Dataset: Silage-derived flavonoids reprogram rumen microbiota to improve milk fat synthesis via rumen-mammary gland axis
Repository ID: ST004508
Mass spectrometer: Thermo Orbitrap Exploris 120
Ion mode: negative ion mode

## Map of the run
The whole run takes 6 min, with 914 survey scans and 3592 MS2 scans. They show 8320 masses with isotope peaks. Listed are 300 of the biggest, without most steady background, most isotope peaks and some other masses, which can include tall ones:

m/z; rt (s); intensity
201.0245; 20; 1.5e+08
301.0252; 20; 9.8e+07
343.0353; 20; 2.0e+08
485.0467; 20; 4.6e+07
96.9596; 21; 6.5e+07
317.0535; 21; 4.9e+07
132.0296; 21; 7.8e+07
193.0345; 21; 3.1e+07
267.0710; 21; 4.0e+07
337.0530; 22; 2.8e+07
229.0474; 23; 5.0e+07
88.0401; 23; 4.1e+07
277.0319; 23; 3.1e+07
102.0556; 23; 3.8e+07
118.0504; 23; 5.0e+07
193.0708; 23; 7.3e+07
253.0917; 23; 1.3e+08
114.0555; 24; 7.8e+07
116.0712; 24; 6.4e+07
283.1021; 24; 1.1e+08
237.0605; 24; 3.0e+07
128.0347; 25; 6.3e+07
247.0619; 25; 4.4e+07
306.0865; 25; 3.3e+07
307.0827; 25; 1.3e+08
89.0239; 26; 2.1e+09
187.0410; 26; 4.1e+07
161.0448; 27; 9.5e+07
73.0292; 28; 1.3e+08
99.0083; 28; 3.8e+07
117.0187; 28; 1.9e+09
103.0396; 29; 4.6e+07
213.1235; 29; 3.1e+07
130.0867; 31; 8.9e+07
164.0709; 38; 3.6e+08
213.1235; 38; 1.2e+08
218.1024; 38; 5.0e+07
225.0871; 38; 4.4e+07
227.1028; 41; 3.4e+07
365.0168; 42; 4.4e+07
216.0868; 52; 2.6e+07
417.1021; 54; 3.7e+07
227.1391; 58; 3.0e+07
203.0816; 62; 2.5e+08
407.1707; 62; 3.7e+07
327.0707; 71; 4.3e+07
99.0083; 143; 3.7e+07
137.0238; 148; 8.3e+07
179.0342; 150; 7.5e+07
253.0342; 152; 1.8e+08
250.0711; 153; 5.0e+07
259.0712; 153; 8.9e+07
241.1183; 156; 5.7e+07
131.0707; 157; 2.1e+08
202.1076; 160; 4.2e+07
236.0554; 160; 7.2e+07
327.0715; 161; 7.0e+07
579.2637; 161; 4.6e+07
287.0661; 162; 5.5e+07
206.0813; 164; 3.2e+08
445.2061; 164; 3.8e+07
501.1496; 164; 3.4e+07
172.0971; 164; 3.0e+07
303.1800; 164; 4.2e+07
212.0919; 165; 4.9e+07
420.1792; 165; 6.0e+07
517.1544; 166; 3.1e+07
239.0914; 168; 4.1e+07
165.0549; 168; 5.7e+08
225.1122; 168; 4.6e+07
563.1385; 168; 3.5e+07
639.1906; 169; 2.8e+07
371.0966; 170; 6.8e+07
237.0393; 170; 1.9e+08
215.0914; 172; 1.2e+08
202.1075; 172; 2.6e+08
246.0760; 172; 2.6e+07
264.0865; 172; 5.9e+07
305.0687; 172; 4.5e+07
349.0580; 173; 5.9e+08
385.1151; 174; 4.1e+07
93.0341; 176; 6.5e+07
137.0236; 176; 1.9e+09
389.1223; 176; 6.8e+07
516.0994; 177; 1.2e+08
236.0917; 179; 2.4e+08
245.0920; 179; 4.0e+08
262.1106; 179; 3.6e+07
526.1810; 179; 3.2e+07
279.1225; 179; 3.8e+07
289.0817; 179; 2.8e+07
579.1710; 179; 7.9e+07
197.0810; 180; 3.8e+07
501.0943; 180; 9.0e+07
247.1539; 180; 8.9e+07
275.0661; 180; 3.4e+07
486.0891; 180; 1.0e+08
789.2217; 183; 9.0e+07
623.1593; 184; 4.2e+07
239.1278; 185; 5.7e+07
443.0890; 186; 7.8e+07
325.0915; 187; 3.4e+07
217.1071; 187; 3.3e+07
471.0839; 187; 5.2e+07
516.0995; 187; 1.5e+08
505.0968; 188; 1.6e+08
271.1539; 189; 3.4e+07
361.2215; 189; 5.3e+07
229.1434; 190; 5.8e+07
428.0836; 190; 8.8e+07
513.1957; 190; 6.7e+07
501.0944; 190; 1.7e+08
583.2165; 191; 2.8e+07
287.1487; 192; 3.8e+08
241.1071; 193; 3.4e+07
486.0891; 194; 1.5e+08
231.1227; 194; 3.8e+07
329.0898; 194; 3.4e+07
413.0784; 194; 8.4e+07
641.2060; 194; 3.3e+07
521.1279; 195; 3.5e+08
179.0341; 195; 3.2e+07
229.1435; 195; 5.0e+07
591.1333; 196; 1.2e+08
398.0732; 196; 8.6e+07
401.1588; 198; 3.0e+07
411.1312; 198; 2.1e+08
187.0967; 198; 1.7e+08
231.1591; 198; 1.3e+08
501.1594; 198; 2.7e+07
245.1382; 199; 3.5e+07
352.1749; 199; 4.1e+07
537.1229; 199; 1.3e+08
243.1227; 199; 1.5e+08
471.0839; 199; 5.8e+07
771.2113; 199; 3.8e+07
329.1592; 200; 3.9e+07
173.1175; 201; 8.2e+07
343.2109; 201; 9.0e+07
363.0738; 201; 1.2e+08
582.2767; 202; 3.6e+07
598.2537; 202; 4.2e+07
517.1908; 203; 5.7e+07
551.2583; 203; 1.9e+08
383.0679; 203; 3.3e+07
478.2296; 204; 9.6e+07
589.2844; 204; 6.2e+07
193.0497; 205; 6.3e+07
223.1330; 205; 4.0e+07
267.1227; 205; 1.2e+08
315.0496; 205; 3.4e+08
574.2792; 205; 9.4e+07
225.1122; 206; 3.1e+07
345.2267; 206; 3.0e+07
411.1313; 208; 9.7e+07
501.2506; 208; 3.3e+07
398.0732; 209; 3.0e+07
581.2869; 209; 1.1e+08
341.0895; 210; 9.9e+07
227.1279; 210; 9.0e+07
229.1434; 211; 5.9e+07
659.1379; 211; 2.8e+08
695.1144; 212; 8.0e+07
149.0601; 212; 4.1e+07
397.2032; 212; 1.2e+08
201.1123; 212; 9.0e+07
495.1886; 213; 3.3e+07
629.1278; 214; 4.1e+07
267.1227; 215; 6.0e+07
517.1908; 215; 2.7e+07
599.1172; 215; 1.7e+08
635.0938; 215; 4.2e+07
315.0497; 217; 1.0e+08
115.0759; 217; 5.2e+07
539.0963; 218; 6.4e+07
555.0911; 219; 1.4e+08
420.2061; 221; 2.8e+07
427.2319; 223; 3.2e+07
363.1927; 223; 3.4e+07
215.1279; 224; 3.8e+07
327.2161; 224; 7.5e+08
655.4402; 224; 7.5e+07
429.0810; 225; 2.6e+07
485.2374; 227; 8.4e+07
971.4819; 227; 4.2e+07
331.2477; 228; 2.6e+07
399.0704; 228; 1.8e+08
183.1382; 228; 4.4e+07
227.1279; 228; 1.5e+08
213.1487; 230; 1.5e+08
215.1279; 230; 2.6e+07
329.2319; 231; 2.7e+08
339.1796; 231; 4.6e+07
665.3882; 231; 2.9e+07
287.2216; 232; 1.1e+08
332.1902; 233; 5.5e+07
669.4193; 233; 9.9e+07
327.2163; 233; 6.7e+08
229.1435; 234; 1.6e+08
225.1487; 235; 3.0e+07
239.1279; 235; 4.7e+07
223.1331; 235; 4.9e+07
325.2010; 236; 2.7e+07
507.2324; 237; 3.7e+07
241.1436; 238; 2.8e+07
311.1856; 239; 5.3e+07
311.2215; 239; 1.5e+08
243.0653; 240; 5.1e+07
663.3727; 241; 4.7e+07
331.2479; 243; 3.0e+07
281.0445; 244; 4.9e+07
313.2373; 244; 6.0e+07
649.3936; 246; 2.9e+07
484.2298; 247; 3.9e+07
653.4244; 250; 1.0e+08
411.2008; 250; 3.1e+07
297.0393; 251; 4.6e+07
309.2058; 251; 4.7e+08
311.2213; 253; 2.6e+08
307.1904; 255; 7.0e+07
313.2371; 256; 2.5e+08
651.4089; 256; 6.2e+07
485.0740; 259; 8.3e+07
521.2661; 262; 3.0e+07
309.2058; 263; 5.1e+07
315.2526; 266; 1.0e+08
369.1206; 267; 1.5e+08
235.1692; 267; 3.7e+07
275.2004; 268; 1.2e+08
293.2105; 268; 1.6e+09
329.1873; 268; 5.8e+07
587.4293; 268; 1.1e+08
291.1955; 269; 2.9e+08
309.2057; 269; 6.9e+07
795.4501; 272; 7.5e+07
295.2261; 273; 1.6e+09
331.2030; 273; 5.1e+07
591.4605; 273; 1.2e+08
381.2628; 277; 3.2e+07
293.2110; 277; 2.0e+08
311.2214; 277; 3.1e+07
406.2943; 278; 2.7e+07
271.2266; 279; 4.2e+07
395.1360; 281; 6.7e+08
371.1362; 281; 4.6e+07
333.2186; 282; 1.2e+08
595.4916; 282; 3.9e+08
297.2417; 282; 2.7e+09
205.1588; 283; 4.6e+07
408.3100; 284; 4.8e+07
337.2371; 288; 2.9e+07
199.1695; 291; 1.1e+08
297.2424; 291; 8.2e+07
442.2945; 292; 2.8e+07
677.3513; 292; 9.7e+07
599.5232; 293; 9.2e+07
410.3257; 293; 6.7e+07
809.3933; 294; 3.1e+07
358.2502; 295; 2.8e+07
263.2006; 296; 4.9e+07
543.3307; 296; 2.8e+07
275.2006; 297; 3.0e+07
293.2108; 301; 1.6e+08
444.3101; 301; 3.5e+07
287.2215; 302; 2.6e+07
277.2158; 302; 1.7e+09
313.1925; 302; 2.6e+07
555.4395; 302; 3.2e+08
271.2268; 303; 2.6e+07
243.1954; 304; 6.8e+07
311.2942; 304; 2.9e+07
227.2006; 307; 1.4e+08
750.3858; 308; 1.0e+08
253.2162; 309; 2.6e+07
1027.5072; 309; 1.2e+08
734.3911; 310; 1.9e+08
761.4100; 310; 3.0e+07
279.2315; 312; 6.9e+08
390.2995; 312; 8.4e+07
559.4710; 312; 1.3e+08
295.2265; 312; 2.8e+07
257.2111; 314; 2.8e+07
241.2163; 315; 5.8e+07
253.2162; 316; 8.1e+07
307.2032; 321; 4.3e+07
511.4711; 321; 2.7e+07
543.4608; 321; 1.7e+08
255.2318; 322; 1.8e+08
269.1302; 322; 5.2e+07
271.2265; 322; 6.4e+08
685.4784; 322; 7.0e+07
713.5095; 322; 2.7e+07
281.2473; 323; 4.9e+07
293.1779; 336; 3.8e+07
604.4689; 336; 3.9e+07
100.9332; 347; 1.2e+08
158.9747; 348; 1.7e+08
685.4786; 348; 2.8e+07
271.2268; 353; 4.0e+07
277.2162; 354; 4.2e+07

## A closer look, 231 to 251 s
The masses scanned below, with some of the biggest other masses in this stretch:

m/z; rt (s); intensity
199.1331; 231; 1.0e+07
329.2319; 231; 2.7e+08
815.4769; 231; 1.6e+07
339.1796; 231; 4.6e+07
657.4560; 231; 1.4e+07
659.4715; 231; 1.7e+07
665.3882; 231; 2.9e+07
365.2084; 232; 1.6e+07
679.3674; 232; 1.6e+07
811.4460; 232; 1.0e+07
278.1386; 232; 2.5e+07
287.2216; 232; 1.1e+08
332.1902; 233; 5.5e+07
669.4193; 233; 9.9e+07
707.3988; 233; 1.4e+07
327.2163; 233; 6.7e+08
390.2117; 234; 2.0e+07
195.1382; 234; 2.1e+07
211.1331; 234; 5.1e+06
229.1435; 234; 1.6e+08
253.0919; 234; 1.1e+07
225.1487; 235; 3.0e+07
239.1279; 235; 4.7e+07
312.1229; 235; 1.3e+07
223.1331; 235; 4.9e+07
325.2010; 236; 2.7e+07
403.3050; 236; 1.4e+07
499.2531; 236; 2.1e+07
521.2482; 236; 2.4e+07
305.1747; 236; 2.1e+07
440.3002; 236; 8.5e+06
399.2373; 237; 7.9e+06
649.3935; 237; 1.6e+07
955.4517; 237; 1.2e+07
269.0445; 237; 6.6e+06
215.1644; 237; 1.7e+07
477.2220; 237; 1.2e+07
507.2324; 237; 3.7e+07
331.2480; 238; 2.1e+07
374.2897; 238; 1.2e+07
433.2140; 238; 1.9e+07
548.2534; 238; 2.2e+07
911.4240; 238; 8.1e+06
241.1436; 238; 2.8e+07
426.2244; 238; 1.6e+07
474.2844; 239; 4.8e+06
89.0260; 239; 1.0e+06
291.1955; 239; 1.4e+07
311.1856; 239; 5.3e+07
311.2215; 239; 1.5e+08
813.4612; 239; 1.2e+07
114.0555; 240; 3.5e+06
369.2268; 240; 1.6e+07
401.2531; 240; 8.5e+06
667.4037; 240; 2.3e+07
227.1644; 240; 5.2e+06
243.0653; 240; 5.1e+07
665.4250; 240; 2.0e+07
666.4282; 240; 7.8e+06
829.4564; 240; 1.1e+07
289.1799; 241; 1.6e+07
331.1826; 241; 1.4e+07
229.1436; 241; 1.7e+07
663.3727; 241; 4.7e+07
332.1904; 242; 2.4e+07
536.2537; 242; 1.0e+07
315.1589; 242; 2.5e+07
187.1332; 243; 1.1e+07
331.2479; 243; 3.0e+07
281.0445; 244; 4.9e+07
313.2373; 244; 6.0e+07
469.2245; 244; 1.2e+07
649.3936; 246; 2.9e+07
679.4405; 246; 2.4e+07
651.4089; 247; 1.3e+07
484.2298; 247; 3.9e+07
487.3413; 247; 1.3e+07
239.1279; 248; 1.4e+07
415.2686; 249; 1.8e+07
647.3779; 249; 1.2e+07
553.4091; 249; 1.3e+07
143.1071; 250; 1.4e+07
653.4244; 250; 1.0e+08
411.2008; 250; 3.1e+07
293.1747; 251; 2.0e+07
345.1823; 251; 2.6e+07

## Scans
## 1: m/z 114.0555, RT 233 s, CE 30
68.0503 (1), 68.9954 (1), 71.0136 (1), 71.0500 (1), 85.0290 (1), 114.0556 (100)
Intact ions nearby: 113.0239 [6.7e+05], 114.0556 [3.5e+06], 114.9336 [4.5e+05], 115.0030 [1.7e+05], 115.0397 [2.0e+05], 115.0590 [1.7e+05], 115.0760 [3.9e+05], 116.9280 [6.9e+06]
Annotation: Composition C5H8NO2-; not identified further.
Peaks:
  114.0556 C5H8NO2- precursor
  85.0290 C4H5O2- loss of CH3N
  71.0500 C4H7O- loss of HNCO
  71.0136 C3H3O2- loss of C2H5N
  68.0503 C4H6N- loss of CH2O2

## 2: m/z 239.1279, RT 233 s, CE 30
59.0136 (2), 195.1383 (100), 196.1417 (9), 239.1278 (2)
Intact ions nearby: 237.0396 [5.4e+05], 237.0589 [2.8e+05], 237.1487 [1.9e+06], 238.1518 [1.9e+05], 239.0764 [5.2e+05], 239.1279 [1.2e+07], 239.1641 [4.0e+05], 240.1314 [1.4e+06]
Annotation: Ion C13H19O4-, likely [M-H]- of C13H20O4; structure open.
Peaks:
  239.1278 C13H19O4- precursor
  195.1383 C12H19O2- loss of CO2

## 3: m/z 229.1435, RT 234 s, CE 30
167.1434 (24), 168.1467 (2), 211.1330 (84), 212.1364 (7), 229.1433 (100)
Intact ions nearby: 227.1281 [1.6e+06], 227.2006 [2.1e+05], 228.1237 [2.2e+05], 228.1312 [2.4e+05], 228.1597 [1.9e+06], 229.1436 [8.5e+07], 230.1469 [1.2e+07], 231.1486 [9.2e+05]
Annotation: Composition C12H21O4-; not identified further.
Peaks:
  229.1433 C12H21O4- precursor
  211.1330 C12H19O3- loss of H2O
  167.1434 C11H19O- loss of CH2O3

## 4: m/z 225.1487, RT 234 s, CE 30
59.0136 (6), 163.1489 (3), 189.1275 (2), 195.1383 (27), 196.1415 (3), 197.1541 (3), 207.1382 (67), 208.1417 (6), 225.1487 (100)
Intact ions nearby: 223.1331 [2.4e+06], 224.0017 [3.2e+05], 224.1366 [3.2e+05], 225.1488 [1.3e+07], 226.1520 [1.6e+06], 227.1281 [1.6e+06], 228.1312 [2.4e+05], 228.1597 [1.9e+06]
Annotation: Composition C13H21O3-; not identified further.
Peaks:
  225.1487 C13H21O3- precursor
  207.1382 C13H19O2- loss of H2O
  197.1541 C12H21O2- loss of CO
  195.1383 C12H19O2- loss of CH2O
  163.1489 C12H19- loss of CH2O3
  59.0136 C2H3O2-

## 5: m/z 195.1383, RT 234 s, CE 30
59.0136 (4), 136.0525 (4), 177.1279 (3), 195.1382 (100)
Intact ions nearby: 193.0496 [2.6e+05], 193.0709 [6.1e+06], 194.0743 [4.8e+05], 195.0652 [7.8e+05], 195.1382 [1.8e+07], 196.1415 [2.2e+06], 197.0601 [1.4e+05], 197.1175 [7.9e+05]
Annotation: Appears at about the same time as scan 2, which has this ion among its fragments, so it may be a piece broken off in the ion source. Without that clue: Ion C12H19O2-, likely [M-H]- of C12H20O2; structure open.
Peaks:
  195.1382 C12H19O2- precursor
  177.1279 C12H17O- loss of H2O
  59.0136 C2H3O2-

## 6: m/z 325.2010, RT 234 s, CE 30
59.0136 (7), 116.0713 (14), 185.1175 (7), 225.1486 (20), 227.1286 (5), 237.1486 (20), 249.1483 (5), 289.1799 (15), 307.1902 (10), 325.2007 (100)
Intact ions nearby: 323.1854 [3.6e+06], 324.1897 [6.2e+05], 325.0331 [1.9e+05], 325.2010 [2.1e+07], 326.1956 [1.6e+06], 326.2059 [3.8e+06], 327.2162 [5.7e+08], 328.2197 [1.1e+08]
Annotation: Composition C18H29O5-; not identified further.
Peaks:
  325.2007 C18H29O5- precursor
  307.1902 C18H27O4- loss of H2O
  289.1799 C18H25O3- loss of 2 H2O
  249.1483 C15H21O3- loss of C3H8O2
  237.1486 C14H21O3- loss of C4H8O2
  227.1286 C12H19O4- loss of C6H10O
  225.1486 C13H21O3-
  185.1175 C10H17O3-
  59.0136 C2H3O2-

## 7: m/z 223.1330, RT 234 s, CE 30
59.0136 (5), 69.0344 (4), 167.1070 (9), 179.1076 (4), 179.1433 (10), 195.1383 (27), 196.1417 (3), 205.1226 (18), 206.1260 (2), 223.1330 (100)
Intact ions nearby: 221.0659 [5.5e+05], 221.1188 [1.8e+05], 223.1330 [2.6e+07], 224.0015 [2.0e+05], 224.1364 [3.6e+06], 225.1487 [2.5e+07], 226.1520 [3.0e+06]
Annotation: Composition C13H19O3-; not identified further. Class: Fatty Acyls.
Peaks:
  223.1330 C13H19O3- precursor
  205.1226 C13H17O2- loss of H2O
  195.1383 C12H19O2- loss of CO
  179.1433 C12H19O- loss of CO2
  179.1076 C11H15O2- loss of C2H4O
  167.1070 C10H15O2- loss of C3H4O
  69.0344 C4H5O-
  59.0136 C2H3O2-

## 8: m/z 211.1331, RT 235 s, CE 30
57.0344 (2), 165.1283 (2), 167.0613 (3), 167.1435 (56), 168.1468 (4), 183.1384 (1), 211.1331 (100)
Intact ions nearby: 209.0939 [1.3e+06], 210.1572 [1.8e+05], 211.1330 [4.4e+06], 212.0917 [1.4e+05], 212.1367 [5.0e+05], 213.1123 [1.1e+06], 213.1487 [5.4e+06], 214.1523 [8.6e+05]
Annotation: Comes out with scan 3, which has this ion among its fragments, so it may be a piece formed before the scan. Going by this scan only: Composition C12H19O3-; not identified further.
Peaks:
  211.1331 C12H19O3- precursor
  167.1435 C11H19O- loss of CO2

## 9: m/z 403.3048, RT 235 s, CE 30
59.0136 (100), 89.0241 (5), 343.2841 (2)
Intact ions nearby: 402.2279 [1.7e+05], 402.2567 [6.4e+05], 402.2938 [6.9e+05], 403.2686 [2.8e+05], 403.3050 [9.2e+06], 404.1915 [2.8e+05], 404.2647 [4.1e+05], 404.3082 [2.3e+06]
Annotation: Ion formula probably C22H43O6-.
Peaks:
  89.0241 C3H5O3-
  59.0136 C2H3O2-

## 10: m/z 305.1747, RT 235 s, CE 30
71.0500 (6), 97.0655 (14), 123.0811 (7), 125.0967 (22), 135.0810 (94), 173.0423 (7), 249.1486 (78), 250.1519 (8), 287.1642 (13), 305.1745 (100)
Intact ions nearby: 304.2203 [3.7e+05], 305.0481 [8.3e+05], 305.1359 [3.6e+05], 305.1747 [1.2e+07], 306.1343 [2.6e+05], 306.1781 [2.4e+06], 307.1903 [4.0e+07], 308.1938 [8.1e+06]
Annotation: Composition C18H25O4-; not identified further.
Peaks:
  305.1745 C18H25O4- precursor
  287.1642 C18H23O3- loss of H2O
  249.1486 C15H21O3- loss of C3H4O
  135.0810 C9H11O-
  125.0967 C8H13O-
  123.0811 C8H11O-
  97.0655 C6H9O-
  71.0500 C4H7O-

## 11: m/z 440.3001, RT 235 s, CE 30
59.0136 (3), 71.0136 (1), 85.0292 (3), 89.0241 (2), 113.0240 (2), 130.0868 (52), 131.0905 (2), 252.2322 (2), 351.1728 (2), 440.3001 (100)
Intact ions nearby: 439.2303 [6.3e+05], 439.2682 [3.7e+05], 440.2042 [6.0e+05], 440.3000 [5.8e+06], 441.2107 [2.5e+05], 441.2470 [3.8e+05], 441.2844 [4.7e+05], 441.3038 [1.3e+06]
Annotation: Ion C24H42NO6-, likely [M-H]- of C24H43NO6; structure open. Class: Carboxylic acids and derivatives.
Peaks:
  440.3001 C24H42NO6- precursor
  252.2322 C16H30NO-
  130.0868 C6H12NO2-
  113.0240 C5H5O3-
  89.0241 C3H5O3-
  85.0292 C4H5O2-
  59.0136 C2H3O2-

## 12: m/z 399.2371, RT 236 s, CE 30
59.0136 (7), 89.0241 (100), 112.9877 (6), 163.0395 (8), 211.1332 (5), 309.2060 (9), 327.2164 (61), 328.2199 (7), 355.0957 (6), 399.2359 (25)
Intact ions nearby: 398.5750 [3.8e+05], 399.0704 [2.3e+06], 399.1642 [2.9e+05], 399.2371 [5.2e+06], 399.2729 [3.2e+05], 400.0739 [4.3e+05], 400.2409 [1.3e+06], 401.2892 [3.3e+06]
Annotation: Composition C21H35O7-; not identified further.
Peaks:
  399.2359 C21H35O7- precursor
  327.2164 C18H31O5- loss of C3H4O2
  309.2060 C18H29O4- loss of C3H6O3
  211.1332 C12H19O3-
  163.0395 C9H7O3-
  112.9877 C4HO4-
  89.0241 C3H5O3-
  59.0136 C2H3O2-

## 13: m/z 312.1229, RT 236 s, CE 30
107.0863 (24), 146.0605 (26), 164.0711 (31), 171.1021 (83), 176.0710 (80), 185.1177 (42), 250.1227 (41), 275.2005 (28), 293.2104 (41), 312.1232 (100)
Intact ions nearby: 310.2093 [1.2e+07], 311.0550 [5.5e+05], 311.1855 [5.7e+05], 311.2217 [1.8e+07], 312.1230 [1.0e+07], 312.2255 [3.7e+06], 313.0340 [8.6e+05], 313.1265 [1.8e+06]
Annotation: Ion C18H18NO4-, likely [M-H]- of C18H19NO4; structure open.
Chance of each structure for C18H19NO4 [M-H]-:
  0.18 O=C(NC(Cc1ccccc1)C(=O)O)C(O)Cc1ccccc1 (in silico)
  0.03 O=C(O)C(Cc1ccccc1)NC1OC(=O)C2C3C=CC(C3)C12
  0.79 something else
Peaks:
  312.1232 C18H18NO4- precursor
  250.1227 C17H16NO- loss of CH2O3
  176.0710 C10H10NO2-
  164.0711 C9H10NO2-
  146.0605 C9H8NO-
  107.0863 C8H11-

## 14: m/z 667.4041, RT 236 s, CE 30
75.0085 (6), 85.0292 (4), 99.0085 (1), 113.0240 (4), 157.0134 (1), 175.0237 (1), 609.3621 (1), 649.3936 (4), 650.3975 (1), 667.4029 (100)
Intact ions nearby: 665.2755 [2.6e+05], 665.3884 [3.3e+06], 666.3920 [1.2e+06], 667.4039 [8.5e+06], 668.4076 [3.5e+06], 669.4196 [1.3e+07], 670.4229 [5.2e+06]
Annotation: Ion C36H59O11-, likely [M-H]- of C36H60O11; structure open.
Peaks:
  667.4029 C36H59O11- precursor
  649.3936 C36H57O10- loss of H2O
  609.3621 C33H53O10- loss of C3H6O
  175.0237 C6H7O6-
  157.0134 C6H5O5-
  113.0240 C5H5O3-
  99.0085 C4H3O3-
  85.0292 C4H5O2-
  75.0085 C2H3O3-

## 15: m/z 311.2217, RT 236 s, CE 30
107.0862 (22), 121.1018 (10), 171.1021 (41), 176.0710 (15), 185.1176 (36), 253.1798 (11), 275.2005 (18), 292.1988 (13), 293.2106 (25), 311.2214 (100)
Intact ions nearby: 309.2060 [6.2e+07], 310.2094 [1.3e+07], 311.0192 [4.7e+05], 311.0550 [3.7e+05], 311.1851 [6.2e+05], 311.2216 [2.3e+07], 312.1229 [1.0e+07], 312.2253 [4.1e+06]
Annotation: Composition C18H31O4-; not identified further.
Peaks:
  311.2214 C18H31O4- precursor
  293.2106 C18H29O3- loss of H2O
  275.2005 C18H27O2- loss of 2 H2O
  253.1798 C15H25O3- loss of C3H6O
  185.1176 C10H17O3-
  171.1021 C9H15O3-
  121.1018 C9H13-
  107.0862 C8H11-

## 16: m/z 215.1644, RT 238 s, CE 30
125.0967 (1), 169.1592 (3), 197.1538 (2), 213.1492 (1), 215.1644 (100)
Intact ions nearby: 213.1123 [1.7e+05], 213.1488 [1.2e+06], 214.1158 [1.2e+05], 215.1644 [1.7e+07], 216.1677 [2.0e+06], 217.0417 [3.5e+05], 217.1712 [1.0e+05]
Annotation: Composition C12H23O3-; not identified further.
Peaks:
  215.1644 C12H23O3- precursor
  197.1538 C12H21O2- loss of H2O
  169.1592 C11H21O- loss of CH2O2
  125.0967 C8H13O- loss of C4H10O2

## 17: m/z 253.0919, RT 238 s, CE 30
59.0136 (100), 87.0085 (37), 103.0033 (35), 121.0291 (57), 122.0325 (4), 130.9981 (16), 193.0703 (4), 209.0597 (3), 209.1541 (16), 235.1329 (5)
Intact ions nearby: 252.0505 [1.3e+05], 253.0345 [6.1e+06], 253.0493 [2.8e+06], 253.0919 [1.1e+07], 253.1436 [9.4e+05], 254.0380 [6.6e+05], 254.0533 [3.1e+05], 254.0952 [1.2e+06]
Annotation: Composition C9H17O8-; not identified further.
Chance of each structure for C7H14O6 [M+CH3COO]-:
  0.10 Quebrachitol, COC1C(O)C(O)C(O)C(O)C1O
  0.04 Methyl beta-galactoside, COC1OC(CO)C(O)C(O)C1O
  0.86 something else
Peaks:
  130.9981 C4H3O5-
  121.0291 C7H5O2-
  103.0033 C3H3O4-
  87.0085 C3H3O3-
  59.0136 C2H3O2-

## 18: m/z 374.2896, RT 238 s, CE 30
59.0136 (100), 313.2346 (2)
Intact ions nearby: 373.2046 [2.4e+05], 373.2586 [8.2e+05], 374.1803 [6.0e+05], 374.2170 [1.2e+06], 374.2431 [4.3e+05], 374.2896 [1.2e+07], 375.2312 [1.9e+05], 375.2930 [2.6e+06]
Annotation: Composition C20H40NO5-; not identified further.
Peaks:
  59.0136 C2H3O2-

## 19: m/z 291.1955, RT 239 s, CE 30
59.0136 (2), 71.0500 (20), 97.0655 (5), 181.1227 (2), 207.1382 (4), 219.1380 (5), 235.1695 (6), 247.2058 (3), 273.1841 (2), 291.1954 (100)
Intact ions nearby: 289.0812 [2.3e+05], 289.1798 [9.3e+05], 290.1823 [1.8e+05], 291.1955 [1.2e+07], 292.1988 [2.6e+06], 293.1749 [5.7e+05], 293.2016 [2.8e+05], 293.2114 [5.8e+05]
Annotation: Composition C18H27O3-; not identified further.
Peaks:
  291.1954 C18H27O3- precursor
  273.1841 C18H25O2- loss of H2O
  247.2058 C17H27O- loss of CO2
  235.1695 C15H23O2- loss of C3H4O
  219.1380 C14H19O2- loss of C4H8O
  207.1382 C13H19O2- loss of C5H8O
  181.1227 C11H17O2-
  97.0655 C6H9O-
  71.0500 C4H7O-
  59.0136 C2H3O2-

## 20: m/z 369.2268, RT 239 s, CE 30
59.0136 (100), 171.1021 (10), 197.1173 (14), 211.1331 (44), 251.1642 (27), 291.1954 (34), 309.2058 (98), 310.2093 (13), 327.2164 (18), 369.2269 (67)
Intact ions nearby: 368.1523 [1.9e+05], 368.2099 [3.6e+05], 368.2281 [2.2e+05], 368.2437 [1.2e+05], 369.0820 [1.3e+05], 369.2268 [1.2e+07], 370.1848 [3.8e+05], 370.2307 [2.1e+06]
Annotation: Composition C20H33O6-; not identified further.
Peaks:
  369.2269 C20H33O6- precursor
  327.2164 C18H31O5- loss of C2H2O
  309.2058 C18H29O4- loss of C2H4O2
  291.1954 C18H27O3- loss of C2H6O3
  251.1642 C15H23O3-
  211.1331 C12H19O3-
  197.1173 C11H17O3-
  171.1021 C9H15O3-
  59.0136 C2H3O2-

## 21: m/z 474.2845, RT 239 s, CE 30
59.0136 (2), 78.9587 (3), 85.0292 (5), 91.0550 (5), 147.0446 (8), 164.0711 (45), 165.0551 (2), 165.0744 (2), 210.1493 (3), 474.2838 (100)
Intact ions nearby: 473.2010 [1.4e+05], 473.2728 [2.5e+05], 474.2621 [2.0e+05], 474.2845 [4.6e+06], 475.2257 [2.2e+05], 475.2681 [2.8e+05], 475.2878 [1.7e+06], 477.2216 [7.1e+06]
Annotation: Ion C27H40NO6-, likely [M-H]- of C27H41NO6; structure open. Class: Carboxylic acids and derivatives.
Peaks:
  474.2838 C27H40NO6- precursor
  210.1493 C12H20NO2-
  165.0551 C9H9O3-
  164.0711 C9H10NO2-
  147.0446 C9H7O2-
  91.0550 C7H7-
  85.0292 C4H5O2-
  59.0136 C2H3O2-

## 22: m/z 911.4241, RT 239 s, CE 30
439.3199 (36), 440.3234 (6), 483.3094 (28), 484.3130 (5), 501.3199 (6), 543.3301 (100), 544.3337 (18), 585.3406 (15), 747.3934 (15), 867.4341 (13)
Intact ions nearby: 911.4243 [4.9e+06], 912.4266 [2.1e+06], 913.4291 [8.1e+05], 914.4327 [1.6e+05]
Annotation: [M-H]- of C45H68O19; a weak lead is 3-(6'-O-Malonyl)-Glu-28-Glu Medicagenic acid (NMR), CC1(C)CCC2(C(=O)OC3OC(CO)C(O)C(O)C3O)CCC3(C)C(=CCC4C5(C)CC(O)C(OC6OC(COC(=O)CC(=O)O)C(O)C(O)C6O)C(C)(C(=O)O)C5CCC43C)C2C1 or something close to it.
Peaks:
  867.4341 C44H67O17- loss of CO2
  747.3934 C40H59O13-
  585.3406 C34H49O8-
  543.3301 C32H47O7-
  501.3199 C30H45O6-
  483.3094 C30H43O5-
  439.3199 C29H43O3-

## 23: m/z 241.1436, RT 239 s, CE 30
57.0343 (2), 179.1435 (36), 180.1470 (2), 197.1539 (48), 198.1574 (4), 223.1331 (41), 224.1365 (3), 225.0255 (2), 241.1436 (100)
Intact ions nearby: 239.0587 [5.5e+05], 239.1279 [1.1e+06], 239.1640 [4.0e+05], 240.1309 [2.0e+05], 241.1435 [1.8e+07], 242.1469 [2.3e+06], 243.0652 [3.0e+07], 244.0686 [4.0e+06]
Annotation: Tentatively the lipid FA 13:2;O2 (C13H22O4, [M-H]-).
Peaks:
  241.1436 C13H21O4- precursor
  223.1331 C13H19O3- loss of H2O
  197.1539 C12H21O2- loss of CO2
  179.1435 C12H19O- loss of CH2O3

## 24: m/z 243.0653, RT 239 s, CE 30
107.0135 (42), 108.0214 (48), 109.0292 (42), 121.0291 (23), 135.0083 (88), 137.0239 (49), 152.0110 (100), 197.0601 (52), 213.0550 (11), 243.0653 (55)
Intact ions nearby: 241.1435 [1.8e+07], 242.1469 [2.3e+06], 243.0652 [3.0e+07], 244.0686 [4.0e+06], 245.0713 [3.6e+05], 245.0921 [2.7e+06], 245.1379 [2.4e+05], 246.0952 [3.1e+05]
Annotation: Composition C14H11O4-; not identified further.
Peaks:
  243.0653 C14H11O4- precursor
  213.0550 C13H9O3- loss of CH2O
  197.0601 C13H9O2- loss of CH2O2
  152.0110 C7H4O4-•
  137.0239 C7H5O3-
  121.0291 C7H5O2-
  109.0292 C6H5O2-
  108.0214 C6H4O2-•

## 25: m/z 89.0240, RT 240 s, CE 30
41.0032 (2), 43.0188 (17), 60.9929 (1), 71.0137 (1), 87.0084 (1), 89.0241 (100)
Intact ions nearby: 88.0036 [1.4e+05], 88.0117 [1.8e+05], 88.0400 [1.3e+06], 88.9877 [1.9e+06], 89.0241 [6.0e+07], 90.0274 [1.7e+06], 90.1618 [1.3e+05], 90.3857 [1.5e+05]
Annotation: Composition C3H5O3-; not identified further.
Peaks:
  89.0241 C3H5O3- precursor
  71.0137 C3H3O2- loss of H2O
  60.9929 CHO3- loss of C2H4
  43.0188 C2H3O- loss of CH2O2
  41.0032 C2HO- loss of CH4O2

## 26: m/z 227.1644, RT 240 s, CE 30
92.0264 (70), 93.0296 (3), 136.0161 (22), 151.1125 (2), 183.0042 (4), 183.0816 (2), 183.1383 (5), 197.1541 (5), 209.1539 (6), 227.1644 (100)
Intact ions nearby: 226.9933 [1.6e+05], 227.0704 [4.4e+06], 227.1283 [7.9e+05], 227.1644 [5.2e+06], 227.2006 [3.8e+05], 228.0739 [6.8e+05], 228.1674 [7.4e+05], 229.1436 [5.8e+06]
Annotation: Ion C13H23O3-, likely [M-H]- of C13H24O3; structure open.
Peaks:
  227.1644 C13H23O3- precursor
  209.1539 C13H21O2- loss of H2O
  197.1541 C12H21O2- loss of CH2O
  183.1383 C11H19O2- loss of C2H4O
  92.0264 C6H4O-•

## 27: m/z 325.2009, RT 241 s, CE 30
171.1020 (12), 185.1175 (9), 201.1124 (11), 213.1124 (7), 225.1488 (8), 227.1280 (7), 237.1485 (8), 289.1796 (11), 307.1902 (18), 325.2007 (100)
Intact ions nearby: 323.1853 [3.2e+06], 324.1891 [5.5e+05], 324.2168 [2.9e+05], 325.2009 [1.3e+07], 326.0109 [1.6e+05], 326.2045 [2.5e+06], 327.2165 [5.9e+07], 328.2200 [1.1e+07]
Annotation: Composition C18H29O5-; not identified further.
Peaks:
  325.2007 C18H29O5- precursor
  307.1902 C18H27O4- loss of H2O
  289.1796 C18H25O3- loss of 2 H2O
  237.1485 C14H21O3- loss of C4H8O2
  227.1280 C12H19O4- loss of C6H10O
  225.1488 C13H21O3-
  213.1124 C11H17O4-
  201.1124 C10H17O4-
  185.1175 C10H17O3-
  171.1020 C9H15O3-

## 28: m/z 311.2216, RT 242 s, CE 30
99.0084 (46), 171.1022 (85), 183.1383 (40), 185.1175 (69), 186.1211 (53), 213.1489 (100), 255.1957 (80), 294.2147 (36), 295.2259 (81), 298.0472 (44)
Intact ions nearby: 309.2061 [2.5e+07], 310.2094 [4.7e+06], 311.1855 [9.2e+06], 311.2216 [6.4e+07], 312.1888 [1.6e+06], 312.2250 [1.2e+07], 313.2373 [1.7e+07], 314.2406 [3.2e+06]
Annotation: Composition C18H31O4-; not identified further.
Peaks:
  255.1957 C15H27O3- loss of C3H4O
  213.1489 C12H21O3- loss of C6H10O
  185.1175 C10H17O3-
  183.1383 C11H19O2-
  171.1022 C9H15O3-
  99.0084 C4H3O3-

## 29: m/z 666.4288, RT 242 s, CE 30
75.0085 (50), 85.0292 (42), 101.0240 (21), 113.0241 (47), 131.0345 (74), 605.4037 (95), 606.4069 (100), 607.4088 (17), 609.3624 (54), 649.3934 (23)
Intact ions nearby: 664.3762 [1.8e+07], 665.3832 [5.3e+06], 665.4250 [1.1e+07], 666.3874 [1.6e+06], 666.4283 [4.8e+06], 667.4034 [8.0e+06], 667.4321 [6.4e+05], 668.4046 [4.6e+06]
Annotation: Composition C37H61O10-; not identified further. The selected precursor is its M+1 isotope peak.

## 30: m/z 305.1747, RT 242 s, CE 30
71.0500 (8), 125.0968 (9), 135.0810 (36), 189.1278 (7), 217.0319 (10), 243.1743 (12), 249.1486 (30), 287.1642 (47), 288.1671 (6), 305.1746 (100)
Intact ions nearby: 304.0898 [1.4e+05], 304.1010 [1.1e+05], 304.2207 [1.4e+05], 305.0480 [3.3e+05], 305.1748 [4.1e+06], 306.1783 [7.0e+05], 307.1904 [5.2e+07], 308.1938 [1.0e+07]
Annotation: Composition C18H25O4-; not identified further.
Peaks:
  305.1746 C18H25O4- precursor
  287.1642 C18H23O3- loss of H2O
  249.1486 C15H21O3- loss of C3H4O
  243.1743 C17H23O- loss of CH2O3
  189.1278 C13H17O-
  135.0810 C9H11O-
  125.0968 C8H13O-
  71.0500 C4H7O-

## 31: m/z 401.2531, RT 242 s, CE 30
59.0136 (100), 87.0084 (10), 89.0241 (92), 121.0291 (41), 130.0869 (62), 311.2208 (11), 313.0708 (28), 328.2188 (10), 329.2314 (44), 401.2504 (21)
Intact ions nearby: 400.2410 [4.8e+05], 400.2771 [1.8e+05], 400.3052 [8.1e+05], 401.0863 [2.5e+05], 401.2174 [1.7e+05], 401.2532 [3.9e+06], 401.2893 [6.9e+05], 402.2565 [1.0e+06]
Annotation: Ion formula probably C21H37O7-.
Peaks:
  401.2504 C21H37O7- precursor
  329.2314 C18H33O5- loss of C3H4O2
  311.2208 C18H31O4- loss of C3H6O3
  121.0291 C7H5O2-
  89.0241 C3H5O3-
  87.0084 C3H3O3-
  59.0136 C2H3O2-

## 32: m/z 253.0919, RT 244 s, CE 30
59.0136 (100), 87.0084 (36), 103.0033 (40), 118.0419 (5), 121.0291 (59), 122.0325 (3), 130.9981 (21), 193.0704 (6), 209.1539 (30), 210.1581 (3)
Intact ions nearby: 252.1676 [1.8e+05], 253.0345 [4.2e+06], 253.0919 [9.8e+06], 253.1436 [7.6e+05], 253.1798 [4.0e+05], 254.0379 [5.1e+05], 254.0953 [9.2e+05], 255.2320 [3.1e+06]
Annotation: Composition C9H17O8-; not identified further.
Chance of each structure for C7H14O6 [M+CH3COO]-:
  0.10 Quebrachitol, COC1C(O)C(O)C(O)C(O)C1O
  0.04 Methyl beta-galactoside, COC1OC(CO)C(O)C(O)C1O
  0.86 something else
Peaks:
  193.0704 C7H13O6- loss of C2H4O2
  130.9981 C4H3O5-
  121.0291 C7H5O2-
  103.0033 C3H3O4-
  87.0084 C3H3O3-
  59.0136 C2H3O2-

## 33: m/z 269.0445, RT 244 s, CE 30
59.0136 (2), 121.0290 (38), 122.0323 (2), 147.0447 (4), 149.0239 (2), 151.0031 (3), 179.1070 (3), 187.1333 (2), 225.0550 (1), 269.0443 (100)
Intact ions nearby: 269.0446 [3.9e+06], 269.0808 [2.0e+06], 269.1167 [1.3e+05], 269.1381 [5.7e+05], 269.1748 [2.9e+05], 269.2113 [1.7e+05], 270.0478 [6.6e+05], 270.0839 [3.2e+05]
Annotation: [M-H]- of C15H10O5; a weak lead is Apigenin, O=c1cc(-c2ccc(O)cc2)oc2cc(O)cc(O)c12 or something close to it.
Chance of each structure for C15H10O5 [M-H]-:
  0.47 Apigenin, O=c1cc(-c2ccc(O)cc2)oc2cc(O)cc(O)c12
  0.06 2-(2,3,4-trihydroxyphenyl)chromen-4-one, O=c1cc(-c2ccc(O)c(O)c2O)oc2ccccc12
  0.47 something else
Peaks:
  269.0443 C15H9O5- precursor
  149.0239 C8H5O3-
  121.0290 C7H5O2-

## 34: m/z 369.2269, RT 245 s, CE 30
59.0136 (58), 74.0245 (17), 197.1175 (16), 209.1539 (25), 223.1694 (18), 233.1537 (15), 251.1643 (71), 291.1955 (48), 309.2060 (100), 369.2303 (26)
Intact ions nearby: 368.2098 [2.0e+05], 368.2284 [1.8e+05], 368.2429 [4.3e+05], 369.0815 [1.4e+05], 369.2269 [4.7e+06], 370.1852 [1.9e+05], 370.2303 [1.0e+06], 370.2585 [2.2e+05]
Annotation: Composition C20H33O6-; not identified further.
Peaks:
  369.2303 C20H33O6- precursor
  309.2060 C18H29O4- loss of C2H4O2
  291.1955 C18H27O3- loss of C2H6O3
  251.1643 C15H23O3-
  233.1537 C15H21O2-
  223.1694 C14H23O2-
  209.1539 C13H21O2-
  197.1175 C11H17O3-
  59.0136 C2H3O2-

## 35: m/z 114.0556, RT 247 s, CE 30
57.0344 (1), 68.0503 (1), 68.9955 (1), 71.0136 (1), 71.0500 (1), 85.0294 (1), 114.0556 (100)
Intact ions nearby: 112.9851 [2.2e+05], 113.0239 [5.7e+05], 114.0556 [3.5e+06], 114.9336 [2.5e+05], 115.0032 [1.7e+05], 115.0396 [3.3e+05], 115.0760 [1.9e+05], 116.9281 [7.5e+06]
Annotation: Composition C5H8NO2-; not identified further. Class: Carboxylic acids and derivatives.
Peaks:
  114.0556 C5H8NO2- precursor
  85.0294 C4H5O2- loss of CH3N
  71.0500 C4H7O- loss of HNCO
  71.0136 C3H3O2- loss of C2H5N
  68.0503 C4H6N- loss of CH2O2
  57.0344 C3H5O- loss of C2H3NO

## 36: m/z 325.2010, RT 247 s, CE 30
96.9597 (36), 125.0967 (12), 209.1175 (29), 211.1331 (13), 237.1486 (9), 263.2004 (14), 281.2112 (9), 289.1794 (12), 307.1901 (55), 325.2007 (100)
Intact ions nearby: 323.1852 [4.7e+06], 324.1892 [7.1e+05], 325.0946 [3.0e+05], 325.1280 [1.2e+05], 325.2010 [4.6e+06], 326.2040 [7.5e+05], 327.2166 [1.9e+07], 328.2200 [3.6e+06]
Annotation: Composition C18H29O5-; not identified further. May be an in-source fragment.
Peaks:
  325.2007 C18H29O5- precursor
  307.1901 C18H27O4- loss of H2O
  289.1794 C18H25O3- loss of 2 H2O
  281.2112 C17H29O3- loss of CO2
  263.2004 C17H27O2- loss of CH2O3
  237.1486 C14H21O3- loss of C4H8O2
  211.1331 C12H19O3-
  209.1175 C12H17O3-
  125.0967 C8H13O-

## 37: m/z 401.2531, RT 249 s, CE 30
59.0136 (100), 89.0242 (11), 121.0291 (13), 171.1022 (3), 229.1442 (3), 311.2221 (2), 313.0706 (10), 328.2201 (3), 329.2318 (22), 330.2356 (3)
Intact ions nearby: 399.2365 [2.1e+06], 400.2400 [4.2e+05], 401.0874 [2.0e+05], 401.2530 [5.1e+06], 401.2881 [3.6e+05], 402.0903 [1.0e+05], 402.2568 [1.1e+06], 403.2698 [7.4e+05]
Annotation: Ion formula probably C21H37O7-.
Peaks:
  329.2318 C18H33O5- loss of C3H4O2
  121.0291 C7H5O2-
  89.0242 C3H5O3-
  59.0136 C2H3O2-

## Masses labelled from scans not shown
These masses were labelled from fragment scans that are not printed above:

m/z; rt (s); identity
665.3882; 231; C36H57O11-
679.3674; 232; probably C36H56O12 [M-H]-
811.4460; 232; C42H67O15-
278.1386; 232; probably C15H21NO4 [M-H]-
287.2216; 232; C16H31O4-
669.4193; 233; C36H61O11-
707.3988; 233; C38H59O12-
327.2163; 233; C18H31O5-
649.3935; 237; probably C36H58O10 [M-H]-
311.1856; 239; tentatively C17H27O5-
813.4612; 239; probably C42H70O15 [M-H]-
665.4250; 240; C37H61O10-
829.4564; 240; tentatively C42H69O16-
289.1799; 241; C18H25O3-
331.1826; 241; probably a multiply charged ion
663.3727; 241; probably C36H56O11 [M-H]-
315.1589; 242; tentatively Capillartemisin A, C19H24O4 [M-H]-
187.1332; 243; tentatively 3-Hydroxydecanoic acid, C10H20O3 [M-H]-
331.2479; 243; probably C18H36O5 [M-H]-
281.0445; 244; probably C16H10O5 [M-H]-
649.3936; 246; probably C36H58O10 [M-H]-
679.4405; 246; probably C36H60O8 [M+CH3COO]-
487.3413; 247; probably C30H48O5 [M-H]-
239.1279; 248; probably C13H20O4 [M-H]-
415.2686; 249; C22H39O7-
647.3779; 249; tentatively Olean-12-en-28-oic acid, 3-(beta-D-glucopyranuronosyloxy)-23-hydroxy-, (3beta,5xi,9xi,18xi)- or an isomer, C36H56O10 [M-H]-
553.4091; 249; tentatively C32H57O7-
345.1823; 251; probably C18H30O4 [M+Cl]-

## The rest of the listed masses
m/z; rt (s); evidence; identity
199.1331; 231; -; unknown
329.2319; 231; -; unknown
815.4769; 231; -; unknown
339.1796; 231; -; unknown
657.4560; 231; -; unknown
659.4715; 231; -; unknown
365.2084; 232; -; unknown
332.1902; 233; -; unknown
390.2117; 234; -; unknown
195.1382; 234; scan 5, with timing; C12H19O2-, probably an in-source fragment of the molecule that gives 239.1279 (C13H20O4)
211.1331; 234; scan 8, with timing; C12H19O3-, probably an in-source fragment of the molecule that gives 229.1435 (C12H21O4-)
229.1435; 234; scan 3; C12H21O4-
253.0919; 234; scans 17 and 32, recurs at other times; C9H17O8- (perhaps background, or a peak's tail)
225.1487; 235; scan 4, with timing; C13H21O3-, probably an in-source fragment of the molecule that gives 325.2010 (C18H29O5-)
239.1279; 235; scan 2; probably C13H20O4 [M-H]-
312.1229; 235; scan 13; probably C18H19NO4 [M-H]-
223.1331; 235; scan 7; C13H19O3-
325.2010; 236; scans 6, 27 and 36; C18H29O5-
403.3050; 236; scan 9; tentatively C22H43O6-
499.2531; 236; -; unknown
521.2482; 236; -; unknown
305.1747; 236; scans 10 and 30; C18H25O4-
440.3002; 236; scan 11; probably C24H43NO6 [M-H]-
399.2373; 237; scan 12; C21H35O7-
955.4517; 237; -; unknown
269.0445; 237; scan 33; tentatively Apigenin or an isomer, C15H10O5 [M-H]-
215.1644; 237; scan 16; C12H23O3-
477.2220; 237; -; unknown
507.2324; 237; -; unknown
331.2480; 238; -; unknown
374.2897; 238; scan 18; C20H40NO5-
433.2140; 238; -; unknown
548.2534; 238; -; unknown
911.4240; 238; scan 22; tentatively 3-(6'-O-Malonyl)-Glu-28-Glu Medicagenic acid (NMR) or an isomer, C45H68O19 [M-H]-
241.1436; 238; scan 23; tentatively FA 13:2;O2, C13H22O4 [M-H]-
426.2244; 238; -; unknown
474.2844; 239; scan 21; probably C27H41NO6 [M-H]-
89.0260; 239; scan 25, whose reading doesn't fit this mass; unknown
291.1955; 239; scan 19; C18H27O3-
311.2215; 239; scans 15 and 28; C18H31O4-
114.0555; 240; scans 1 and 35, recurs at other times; C5H8NO2- (perhaps background, or a peak's tail)
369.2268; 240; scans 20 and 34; C20H33O6-
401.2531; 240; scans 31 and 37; tentatively C21H37O7-
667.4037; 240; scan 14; probably C36H60O11 [M-H]-
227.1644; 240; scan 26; probably C13H24O3 [M-H]-
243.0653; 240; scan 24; C14H11O4-
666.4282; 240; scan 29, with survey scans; probably an isotope peak of 665.4250
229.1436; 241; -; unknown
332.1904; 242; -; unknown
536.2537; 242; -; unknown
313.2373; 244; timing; probably [M-H-H2O]- of the molecule that gives 331.2479 (C18H36O5)
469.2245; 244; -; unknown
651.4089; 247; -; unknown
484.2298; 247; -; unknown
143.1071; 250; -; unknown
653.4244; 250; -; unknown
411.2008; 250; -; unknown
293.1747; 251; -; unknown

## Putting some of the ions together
- At 235 s, 2 masses probably come from one molecule, C13H20O4: 239.1279 [M-H]- and 195.1382 fragment.
- At 243 s, 2 masses probably come from one molecule, C18H36O5: 331.2479 [M-H]- and 313.2373 [M-H-H2O]-.